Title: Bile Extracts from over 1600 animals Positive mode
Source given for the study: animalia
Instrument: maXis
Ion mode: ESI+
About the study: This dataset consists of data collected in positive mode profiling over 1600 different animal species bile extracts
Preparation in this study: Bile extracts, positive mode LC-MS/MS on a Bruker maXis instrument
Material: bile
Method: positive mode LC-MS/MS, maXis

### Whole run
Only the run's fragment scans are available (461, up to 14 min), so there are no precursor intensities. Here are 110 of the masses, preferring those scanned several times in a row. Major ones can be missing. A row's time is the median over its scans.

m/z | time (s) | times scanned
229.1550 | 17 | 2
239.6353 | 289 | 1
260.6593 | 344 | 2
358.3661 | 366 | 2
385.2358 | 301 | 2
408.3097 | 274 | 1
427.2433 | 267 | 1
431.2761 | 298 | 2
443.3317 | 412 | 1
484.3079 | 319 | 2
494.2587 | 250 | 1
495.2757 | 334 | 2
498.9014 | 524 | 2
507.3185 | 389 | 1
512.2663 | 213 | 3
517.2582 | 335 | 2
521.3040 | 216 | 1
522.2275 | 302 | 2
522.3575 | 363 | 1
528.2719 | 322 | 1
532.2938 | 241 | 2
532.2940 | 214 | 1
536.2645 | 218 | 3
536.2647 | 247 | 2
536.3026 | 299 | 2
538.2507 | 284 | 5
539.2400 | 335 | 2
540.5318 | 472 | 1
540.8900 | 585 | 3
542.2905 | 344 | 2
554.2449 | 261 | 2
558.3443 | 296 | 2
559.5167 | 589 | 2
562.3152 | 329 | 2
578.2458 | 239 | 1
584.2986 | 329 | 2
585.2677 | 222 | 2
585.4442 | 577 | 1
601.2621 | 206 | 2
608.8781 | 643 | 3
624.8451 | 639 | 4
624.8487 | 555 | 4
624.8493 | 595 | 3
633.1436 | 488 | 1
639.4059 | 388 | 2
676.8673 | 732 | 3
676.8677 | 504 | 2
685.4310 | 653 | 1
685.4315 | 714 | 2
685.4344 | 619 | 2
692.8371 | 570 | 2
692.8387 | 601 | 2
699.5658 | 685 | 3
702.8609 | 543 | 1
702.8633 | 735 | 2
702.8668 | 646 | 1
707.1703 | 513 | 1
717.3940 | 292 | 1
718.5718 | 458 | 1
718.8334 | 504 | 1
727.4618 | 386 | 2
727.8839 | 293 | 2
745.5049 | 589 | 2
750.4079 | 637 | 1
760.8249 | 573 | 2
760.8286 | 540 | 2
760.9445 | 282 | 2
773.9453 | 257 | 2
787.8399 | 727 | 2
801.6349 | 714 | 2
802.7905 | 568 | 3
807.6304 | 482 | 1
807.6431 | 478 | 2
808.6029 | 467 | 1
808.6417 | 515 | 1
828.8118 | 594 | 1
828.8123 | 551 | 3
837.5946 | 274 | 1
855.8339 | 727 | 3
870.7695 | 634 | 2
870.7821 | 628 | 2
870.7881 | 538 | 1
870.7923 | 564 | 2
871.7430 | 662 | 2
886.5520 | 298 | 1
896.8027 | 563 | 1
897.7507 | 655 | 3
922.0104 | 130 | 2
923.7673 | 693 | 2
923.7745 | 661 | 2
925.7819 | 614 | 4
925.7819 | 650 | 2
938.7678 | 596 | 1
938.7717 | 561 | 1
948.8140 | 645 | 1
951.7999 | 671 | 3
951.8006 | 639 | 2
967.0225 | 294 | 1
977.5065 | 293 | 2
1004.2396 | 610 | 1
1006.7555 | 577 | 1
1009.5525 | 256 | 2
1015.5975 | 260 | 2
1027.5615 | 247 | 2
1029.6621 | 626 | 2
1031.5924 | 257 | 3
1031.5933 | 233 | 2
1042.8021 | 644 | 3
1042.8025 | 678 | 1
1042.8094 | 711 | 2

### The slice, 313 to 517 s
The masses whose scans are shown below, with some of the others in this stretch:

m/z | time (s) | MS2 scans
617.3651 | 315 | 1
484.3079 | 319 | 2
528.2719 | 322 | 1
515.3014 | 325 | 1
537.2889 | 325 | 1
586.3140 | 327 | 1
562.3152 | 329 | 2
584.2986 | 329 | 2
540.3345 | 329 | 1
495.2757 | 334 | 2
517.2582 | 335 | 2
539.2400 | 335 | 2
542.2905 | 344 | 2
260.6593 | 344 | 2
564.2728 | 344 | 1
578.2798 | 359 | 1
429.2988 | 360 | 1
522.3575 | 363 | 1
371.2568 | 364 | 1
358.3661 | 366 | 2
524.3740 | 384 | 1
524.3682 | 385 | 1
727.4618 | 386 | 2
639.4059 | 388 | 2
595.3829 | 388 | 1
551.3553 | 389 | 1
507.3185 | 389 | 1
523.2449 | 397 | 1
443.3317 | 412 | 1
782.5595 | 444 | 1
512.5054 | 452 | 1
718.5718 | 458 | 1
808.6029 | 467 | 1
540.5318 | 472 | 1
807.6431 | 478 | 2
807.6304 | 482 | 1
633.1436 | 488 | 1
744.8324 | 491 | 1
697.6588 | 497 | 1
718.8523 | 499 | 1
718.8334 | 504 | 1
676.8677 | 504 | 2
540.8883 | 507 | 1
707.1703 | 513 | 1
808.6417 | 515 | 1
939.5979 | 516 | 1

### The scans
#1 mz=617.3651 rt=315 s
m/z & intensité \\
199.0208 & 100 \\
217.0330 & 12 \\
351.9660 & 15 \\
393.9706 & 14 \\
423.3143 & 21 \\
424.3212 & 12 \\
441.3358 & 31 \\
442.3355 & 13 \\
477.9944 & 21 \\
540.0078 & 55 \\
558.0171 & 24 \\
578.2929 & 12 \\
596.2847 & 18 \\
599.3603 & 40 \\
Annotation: Tentative composition C33H54NaO9+.

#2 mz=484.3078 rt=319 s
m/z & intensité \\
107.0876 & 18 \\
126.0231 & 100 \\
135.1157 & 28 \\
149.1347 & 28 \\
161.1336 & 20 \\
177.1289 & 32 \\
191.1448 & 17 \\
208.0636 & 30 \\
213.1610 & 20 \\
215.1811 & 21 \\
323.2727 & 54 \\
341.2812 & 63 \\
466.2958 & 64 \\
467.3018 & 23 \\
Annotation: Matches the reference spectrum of Taurolithocholic acid. Formula C26H45NO5S, ion [M+H]+, structure CC(CCC(=O)NCCS(=O)(=O)O)C1CCC2C3CCC4CC(O)CCC4(C)C3CCC12C. The isomer CC(CCC(=O)NCCS(=O)(=O)O)C1CCC2C3CCC4CCCCC4(C)C3CC(O)C12C fits about as well.
Peaks: 466.2958 C26H44NO4S+ (H2O lost); 341.2812 C24H37O+; 323.2727 C24H35+; 208.0636 C7H14NO4S+; 191.1448 C10H23OS+; 177.1289 C9H21OS+; 161.1336 C12H17+; 135.1157 C10H15+; 126.0231 C2H8NO3S+

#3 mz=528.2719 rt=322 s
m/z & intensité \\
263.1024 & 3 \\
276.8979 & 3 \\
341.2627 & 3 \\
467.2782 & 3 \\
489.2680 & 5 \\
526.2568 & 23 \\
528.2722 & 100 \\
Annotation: Appears at about the same time as scan 2, and the two masses fit one molecule, C26H45NO5S, as [M+H]+ there and [M+2Na-H]+ here. From this scan alone: Tentative composition C28H43KNO6+. This ion alone may not settle the call.

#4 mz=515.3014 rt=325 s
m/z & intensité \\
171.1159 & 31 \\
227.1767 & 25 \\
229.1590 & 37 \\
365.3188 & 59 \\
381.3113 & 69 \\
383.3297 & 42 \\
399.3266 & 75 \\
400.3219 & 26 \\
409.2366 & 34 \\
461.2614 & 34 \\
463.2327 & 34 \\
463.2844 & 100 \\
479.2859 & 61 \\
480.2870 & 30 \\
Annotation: Tentative composition C27H47O7S+. This scan alone may not settle the call.

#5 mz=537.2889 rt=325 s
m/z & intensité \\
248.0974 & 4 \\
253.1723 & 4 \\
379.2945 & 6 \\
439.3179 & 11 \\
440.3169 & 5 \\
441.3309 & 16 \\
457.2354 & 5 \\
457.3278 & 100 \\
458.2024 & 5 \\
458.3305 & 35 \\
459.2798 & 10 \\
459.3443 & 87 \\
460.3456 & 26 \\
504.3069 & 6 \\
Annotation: Likely formula C27H46O7S ([M+Na]+, ion C27H46NaO7S+). Much of the strong signal is not assigned to this ion.

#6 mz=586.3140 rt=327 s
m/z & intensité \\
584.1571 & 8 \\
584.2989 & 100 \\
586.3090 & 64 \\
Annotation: Ranked ion formulas (unconfirmed): C36H44NO6+, score 0.10. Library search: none.

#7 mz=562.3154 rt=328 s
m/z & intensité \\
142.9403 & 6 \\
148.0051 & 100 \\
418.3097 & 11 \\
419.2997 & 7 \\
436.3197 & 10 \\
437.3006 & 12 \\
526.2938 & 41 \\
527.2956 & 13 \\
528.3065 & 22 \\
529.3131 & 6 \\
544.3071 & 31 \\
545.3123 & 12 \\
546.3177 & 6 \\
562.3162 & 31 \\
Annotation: Tentative composition C29H49NNaO6S+. Class: Steroids and steroid derivatives.
Peaks: 562.3162 precursor; 544.3071 C29H47NNaO5S+ (H2O lost); 437.3006 C27H42NaO3+ (C2H7NO3S lost); 142.9403 C2NaO4S+

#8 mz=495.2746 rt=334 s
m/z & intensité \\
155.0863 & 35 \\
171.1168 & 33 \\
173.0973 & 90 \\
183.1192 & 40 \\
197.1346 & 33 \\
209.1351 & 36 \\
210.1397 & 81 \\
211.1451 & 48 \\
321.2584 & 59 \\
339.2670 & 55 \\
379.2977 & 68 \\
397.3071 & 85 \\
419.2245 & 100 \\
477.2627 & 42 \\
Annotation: Losses from the precursor: H2O to 477.2627. By mass alone: 171.1168 C13H15+, 155.0863 C12H11+. Formula: undetermined. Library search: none.

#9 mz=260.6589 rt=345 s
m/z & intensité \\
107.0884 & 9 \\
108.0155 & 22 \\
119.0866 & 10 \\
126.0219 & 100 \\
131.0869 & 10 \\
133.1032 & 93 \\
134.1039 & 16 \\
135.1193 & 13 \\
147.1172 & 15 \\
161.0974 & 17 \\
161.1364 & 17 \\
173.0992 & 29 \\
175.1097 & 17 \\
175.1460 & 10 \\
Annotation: Formula: undetermined. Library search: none.

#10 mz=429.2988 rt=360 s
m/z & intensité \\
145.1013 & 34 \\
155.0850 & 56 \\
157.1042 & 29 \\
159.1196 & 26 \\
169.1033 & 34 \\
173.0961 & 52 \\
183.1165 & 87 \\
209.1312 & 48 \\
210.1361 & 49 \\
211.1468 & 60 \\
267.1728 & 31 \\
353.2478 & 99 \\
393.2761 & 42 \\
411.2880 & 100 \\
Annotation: The ion is C27H41O4+. Class: Steroids and steroid derivatives.
Peaks: 411.2880 C27H39O3+ (H2O lost); 393.2761 C27H37O2+ (2 H2O lost); 353.2478 C24H33O2+ (C3H8O2 lost); 267.1728 C19H23O+ (C8H18O3 lost); 211.1468 C16H19+; 209.1312 C16H17+; 183.1165 C14H15+; 173.0961 C12H13O+; 155.0850 C12H11+; 145.1013 C11H13+

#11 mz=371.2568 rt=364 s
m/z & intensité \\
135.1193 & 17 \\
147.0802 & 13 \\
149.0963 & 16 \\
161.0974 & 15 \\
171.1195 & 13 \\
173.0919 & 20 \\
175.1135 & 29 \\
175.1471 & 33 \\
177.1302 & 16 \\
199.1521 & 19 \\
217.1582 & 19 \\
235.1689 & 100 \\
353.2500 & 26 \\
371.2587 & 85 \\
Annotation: The ion is C24H35O3+. This scan alone may not settle the call.

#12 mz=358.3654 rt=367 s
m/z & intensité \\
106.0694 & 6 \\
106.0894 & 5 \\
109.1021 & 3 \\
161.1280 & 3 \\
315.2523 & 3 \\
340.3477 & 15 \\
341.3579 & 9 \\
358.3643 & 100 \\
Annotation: The ion is C22H48NO2+. This scan alone may not settle the call.

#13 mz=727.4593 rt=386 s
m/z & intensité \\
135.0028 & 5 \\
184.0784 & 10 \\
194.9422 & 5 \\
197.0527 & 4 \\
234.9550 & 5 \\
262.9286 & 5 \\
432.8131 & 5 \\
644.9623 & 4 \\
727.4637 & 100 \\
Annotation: Tentative composition C37H68NaO12+. This ion alone may not settle the call.

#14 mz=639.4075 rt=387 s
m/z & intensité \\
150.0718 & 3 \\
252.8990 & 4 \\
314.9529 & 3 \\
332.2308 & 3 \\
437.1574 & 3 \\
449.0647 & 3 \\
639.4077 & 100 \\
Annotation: Tentative composition C33H60NaO10+. This scan alone may not settle the call.

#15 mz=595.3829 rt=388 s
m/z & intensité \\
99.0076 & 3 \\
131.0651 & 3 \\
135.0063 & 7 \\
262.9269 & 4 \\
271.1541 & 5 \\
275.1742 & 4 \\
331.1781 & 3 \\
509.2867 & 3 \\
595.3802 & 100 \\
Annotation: [M+Na]+ of C31H56O9; a weak lead is CCCCCCCCCc1ccc(OCCOCCOCCOCCOCCOCCOCCOCCO)cc1 or something close to it. This ion alone may not settle the call.
Peaks: 595.3802 precursor; 271.1541 C14H23O5+; 99.0076 C4H3O3+

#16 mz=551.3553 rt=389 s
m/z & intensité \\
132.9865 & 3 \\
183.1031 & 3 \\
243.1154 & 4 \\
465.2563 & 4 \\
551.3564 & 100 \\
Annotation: Tentative composition C29H52NaO8+. This scan alone may not settle the call.

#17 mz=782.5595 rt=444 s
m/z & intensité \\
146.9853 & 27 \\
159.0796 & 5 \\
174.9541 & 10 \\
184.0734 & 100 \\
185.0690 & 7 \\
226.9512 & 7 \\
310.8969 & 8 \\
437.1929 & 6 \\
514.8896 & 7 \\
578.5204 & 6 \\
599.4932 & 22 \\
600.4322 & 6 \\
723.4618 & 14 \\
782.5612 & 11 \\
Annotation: Tentative composition C42H82NNaO8P+. This scan alone may not settle the call.
Peaks: 782.5612 precursor; 600.4322 C31H64NNaO6P+ (C11H18O2 lost); 159.0796 C11H11O+; 146.9853 C4H4O4P+

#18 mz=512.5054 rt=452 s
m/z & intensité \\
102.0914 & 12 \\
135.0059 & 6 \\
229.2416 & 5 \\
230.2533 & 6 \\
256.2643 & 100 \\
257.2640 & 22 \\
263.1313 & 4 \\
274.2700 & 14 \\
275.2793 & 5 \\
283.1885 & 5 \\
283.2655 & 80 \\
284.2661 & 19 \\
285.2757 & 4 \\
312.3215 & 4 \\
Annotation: The ion is C32H66NO3+. This scan alone may not settle the call.

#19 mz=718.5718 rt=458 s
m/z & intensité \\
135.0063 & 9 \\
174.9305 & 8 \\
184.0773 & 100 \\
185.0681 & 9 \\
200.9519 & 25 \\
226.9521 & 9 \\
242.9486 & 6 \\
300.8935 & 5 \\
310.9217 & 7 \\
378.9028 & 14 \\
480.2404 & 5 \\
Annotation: Tentative composition C40H81NO7P+.

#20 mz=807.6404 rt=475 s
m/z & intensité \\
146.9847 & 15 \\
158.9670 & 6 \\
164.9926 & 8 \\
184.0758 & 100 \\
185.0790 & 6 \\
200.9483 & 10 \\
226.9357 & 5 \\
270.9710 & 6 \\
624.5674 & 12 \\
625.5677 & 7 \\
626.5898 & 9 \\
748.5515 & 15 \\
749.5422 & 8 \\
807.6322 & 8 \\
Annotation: Tentative composition C47H88N2O6P+. This scan alone may not settle the call.
Peaks: 807.6322 precursor; 184.0758 C12H10NO+; 146.9847 C4H4O4P+

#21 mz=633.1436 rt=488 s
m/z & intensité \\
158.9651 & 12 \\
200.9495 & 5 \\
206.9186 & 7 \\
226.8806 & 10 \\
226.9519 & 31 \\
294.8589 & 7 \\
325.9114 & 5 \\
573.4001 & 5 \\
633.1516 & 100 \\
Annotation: Reads as siloxane background ion. This scan alone may not settle the call.

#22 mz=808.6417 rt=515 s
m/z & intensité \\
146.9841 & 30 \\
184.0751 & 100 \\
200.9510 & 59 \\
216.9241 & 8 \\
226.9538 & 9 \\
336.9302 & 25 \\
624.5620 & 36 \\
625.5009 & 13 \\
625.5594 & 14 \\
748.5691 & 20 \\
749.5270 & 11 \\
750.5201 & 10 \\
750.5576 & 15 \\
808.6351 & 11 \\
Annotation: A weak lead: SM 42:5;O2, C47H87N2O6P, [M+H]+. What was isolated is the M+1 isotope of that ion.

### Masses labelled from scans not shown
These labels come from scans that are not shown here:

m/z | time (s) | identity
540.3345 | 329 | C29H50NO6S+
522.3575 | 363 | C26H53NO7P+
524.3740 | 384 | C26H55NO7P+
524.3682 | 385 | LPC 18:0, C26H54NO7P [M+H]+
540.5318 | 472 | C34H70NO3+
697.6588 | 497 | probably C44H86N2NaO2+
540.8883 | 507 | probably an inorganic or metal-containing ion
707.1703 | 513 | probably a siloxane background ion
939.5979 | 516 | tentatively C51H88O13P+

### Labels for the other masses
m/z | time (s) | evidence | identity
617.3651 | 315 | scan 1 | tentatively C33H54NaO9+
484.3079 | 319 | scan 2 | putatively Taurolithocholic acid or an isomer, C26H45NO5S [M+H]+
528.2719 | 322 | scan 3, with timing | tentatively C28H43KNO6+, though it may just be [M+2Na-H]+ of the molecule that gives 484.3079 (putatively Taurolithocholic acid or an isomer)
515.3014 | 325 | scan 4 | tentatively C27H47O7S+
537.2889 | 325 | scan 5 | probably C27H46O7S [M+Na]+ (the spectrum may be mixed)
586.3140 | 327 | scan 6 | no label
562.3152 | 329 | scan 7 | tentatively C29H49NNaO6S+
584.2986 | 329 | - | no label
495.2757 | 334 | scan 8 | no label
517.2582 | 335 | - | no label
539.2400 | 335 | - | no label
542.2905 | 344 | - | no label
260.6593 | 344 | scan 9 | no label
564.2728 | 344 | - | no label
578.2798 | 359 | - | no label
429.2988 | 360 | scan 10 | C27H41O4+
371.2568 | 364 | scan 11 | probably C24H35O3+
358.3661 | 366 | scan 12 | probably C22H48NO2+
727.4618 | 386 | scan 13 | tentatively C37H68NaO12+
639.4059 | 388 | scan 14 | tentatively C33H60NaO10+
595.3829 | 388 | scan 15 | tentatively CCCCCCCCCc1ccc(OCCOCCOCCOCCOCCOCCOCCOCCO)cc1 or an isomer, C31H56O9 [M+Na]+, usually a lab contaminant
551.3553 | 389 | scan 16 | tentatively C29H52NaO8+
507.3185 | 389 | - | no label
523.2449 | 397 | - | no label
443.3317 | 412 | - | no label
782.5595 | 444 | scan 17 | tentatively C42H82NNaO8P+
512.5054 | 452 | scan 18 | probably C32H66NO3+
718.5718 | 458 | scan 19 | tentatively C40H81NO7P+
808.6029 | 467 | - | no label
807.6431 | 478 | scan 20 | tentatively C47H88N2O6P+
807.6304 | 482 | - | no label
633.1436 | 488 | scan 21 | probably a siloxane background ion
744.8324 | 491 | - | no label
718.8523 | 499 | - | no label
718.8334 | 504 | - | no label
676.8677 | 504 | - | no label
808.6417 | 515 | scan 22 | perhaps an isotope peak of C47H88N2O6P+